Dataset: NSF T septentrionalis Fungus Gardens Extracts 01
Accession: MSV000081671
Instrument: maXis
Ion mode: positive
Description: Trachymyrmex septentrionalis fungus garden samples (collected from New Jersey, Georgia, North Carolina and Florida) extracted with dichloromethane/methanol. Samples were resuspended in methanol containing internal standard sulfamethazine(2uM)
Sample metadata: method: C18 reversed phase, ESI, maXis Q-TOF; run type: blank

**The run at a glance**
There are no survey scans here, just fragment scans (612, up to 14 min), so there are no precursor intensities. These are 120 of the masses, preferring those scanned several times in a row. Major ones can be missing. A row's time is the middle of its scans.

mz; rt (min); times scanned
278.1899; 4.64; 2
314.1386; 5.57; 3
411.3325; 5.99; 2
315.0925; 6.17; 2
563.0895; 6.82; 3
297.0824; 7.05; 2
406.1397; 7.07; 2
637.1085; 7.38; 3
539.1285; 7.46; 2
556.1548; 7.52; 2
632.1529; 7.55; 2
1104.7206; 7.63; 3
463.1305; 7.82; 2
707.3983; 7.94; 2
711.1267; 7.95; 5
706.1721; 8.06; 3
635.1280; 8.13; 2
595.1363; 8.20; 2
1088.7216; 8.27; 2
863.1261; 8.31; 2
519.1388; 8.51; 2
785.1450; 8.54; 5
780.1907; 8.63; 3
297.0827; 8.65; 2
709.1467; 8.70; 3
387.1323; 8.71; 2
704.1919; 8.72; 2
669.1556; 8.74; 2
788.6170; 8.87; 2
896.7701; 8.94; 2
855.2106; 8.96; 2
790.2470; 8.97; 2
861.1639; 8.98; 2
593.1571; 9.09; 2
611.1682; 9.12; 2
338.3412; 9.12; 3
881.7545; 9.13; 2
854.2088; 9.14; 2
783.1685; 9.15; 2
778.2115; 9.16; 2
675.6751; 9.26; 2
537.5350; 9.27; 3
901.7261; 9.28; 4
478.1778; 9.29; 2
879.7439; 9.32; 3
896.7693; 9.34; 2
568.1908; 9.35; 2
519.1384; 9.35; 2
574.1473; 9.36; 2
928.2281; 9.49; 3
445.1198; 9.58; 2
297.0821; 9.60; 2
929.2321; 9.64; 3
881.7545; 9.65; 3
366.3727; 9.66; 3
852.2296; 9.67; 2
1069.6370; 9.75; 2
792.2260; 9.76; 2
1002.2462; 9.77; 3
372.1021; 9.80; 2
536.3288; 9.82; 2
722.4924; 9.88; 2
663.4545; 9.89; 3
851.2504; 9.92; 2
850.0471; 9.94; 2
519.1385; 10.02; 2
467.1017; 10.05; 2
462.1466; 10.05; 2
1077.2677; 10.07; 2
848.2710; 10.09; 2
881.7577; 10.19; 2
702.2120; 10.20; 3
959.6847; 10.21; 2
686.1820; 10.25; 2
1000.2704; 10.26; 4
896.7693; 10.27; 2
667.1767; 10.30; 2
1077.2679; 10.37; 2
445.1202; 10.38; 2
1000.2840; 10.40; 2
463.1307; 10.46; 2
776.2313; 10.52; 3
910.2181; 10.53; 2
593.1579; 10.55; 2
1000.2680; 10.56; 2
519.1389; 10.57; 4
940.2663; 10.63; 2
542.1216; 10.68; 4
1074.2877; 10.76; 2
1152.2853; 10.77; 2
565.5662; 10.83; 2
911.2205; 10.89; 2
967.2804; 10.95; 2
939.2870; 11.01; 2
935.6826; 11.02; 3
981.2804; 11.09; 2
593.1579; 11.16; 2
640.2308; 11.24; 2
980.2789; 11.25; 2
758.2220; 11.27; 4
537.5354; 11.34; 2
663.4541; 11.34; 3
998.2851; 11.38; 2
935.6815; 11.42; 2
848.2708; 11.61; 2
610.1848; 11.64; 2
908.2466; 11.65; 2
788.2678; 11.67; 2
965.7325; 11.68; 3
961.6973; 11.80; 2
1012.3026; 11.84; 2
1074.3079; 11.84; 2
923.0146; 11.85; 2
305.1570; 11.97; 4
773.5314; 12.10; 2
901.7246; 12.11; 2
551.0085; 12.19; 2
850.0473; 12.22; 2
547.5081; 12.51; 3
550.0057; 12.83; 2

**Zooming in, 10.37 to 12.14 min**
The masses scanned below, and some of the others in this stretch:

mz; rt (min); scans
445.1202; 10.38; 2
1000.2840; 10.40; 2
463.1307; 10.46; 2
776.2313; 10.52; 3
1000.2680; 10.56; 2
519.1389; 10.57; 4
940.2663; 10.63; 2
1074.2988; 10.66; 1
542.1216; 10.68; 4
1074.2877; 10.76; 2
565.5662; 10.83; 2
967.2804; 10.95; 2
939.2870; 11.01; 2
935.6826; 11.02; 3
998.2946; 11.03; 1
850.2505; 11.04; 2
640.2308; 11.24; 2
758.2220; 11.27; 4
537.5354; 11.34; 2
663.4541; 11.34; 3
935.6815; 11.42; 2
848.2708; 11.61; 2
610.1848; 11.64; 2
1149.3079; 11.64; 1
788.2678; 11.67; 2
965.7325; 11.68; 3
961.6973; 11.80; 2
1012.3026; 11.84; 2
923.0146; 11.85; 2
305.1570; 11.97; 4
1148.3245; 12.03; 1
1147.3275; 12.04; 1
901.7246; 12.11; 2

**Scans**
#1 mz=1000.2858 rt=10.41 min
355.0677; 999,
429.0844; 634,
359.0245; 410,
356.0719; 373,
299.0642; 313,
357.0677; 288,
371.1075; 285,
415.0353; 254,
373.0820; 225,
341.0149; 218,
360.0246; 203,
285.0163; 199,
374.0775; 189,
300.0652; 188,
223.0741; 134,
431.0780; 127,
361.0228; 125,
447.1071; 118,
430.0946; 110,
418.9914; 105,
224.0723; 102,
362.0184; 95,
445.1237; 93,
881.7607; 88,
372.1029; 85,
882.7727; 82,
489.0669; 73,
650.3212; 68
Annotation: Reads as siloxane background ion. This scan alone may not settle the call. (p = 0.93)

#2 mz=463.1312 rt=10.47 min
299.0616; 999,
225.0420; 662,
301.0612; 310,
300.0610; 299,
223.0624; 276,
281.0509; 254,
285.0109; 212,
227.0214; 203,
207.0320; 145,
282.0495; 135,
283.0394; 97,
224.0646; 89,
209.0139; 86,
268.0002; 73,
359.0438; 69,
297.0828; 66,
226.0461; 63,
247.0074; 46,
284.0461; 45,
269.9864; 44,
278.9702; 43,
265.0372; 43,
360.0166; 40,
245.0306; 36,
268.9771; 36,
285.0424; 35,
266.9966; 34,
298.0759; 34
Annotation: Formula: undetermined. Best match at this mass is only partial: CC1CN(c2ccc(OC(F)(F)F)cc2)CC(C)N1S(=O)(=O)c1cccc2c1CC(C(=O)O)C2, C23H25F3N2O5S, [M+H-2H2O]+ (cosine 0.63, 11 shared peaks).

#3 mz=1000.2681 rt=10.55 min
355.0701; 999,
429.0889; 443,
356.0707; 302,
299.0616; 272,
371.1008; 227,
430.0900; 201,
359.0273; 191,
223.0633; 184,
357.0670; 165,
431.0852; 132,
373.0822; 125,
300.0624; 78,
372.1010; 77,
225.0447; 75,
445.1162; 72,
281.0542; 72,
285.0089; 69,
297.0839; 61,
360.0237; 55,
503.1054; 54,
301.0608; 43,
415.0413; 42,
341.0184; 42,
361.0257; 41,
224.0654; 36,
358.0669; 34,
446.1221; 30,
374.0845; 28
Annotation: Reads as siloxane background ion. (p = 0.95)

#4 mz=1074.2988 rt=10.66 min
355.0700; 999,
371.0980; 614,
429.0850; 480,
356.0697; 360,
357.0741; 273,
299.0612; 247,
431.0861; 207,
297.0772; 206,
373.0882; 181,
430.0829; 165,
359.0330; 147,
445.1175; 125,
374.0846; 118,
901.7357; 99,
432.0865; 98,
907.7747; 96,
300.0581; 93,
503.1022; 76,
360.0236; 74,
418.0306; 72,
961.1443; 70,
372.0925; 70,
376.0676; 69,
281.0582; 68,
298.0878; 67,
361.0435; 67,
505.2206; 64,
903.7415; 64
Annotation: Reads as siloxane background ion. (p = 0.95)

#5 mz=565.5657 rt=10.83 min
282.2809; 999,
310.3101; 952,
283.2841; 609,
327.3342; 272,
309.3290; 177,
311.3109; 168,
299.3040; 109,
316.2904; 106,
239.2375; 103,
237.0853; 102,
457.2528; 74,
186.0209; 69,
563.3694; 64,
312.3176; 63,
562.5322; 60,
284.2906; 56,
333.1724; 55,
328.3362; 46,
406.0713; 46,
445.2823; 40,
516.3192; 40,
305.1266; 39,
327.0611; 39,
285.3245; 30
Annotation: Ion formula C36H73N2O2+; adduct and structure open. This scan alone may not settle the call.

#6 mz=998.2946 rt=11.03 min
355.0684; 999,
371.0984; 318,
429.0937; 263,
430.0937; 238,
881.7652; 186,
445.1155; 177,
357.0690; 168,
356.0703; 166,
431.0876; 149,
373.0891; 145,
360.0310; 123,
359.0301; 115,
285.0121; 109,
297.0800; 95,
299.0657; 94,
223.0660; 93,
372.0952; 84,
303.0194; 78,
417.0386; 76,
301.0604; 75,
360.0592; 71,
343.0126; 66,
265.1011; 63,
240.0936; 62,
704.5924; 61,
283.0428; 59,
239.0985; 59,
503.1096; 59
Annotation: Reads as siloxane background ion. (p = 0.95)

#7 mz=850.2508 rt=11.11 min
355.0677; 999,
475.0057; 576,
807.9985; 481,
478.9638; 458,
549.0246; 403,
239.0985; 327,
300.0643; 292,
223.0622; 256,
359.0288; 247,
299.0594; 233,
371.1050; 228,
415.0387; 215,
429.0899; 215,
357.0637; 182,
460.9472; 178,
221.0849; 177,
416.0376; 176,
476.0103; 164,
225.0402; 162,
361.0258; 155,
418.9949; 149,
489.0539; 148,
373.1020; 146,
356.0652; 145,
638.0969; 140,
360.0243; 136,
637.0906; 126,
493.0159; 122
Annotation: Reads as siloxane background ion. This scan alone may not settle the call. (p = 0.93)

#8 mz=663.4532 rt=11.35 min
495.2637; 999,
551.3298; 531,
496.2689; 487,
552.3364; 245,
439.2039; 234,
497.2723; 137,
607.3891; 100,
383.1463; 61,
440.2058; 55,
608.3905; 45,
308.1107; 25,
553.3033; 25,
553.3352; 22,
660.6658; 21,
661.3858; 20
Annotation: C42H63O4P, seen as [M+H]+. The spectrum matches Tris(2,4-di-tert-butylphenyl)phosphate, CC(C)(C)c1cc(C(C)(C)C)ccc1OP(=O)(Oc1ccc(C(C)(C)C)cc1C(C)(C)C)Oc1ccc(C(C)(C)C)cc1C(C)(C)C (MSI level 2). Class: Organic acids and derivatives > Organic phosphoric acids and derivatives.
Fragment ions:
  607.3891: C38H56O4P+ (C4H8 lost)
  552.3364: C34H49O4P+•
  551.3298: C34H48O4P+
  495.2637: C30H40O4P+
  439.2039: C26H32O4P+

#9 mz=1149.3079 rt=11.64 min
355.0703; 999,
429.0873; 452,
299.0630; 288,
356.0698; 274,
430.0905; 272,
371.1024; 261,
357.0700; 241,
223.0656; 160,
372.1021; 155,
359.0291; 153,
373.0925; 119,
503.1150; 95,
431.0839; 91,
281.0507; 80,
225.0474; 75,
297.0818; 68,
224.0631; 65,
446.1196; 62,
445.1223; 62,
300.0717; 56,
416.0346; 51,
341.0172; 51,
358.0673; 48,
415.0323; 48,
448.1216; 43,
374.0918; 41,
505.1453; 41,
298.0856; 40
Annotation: Reads as siloxane background ion. (p = 0.95)

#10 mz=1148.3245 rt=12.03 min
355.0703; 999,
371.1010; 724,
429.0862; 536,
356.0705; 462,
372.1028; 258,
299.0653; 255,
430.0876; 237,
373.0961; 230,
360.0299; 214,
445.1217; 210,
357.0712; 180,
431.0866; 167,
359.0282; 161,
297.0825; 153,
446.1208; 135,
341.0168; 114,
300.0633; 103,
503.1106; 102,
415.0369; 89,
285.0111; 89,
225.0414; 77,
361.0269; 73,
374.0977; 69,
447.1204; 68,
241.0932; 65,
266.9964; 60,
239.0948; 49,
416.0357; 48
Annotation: Reads as siloxane background ion. (p = 0.95)

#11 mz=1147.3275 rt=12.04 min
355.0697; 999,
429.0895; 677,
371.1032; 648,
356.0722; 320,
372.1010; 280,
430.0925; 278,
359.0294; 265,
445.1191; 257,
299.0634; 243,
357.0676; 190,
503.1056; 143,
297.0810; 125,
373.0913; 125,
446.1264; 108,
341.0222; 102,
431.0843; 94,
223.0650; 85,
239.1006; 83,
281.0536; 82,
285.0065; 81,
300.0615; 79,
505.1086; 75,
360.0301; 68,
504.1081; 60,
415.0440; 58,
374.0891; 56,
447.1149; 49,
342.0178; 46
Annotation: Reads as siloxane background ion. (p = 0.95)

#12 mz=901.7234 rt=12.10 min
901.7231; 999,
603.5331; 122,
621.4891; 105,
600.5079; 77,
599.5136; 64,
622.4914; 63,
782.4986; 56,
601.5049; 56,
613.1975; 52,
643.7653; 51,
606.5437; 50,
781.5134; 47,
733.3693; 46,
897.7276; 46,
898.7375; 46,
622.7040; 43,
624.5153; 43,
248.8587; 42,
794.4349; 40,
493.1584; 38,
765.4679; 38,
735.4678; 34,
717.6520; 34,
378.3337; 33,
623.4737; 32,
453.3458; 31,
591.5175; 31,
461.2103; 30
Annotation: Best ion formula, uncertain: C57H98NaO6+.

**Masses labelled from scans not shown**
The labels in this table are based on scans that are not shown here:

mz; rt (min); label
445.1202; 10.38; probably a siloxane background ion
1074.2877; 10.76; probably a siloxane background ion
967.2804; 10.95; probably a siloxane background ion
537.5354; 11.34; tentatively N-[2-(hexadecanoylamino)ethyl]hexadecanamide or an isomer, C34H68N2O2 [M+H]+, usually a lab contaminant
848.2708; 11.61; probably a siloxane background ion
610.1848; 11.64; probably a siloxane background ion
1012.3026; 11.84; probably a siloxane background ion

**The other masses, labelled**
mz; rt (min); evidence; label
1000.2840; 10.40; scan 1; probably a siloxane background ion
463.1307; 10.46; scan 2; not assigned
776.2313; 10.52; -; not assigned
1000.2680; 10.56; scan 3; probably a siloxane background ion
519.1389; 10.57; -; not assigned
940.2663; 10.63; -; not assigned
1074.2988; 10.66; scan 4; probably a siloxane background ion
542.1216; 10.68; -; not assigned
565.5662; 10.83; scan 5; probably C36H73N2O2+
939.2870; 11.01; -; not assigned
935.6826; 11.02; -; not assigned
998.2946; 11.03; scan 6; probably a siloxane background ion
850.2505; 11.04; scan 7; probably a siloxane background ion
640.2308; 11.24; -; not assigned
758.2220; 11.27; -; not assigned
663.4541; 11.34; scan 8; putatively Tris(2,4-di-tert-butylphenyl)phosphate, C42H63O4P [M+H]+, usually a lab contaminant
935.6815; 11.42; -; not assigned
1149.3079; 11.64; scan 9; probably a siloxane background ion
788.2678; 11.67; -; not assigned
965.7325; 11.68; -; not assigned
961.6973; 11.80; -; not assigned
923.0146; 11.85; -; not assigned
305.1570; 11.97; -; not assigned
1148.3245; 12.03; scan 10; probably a siloxane background ion
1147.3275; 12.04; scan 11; probably a siloxane background ion
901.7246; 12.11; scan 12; tentatively C57H98NaO6+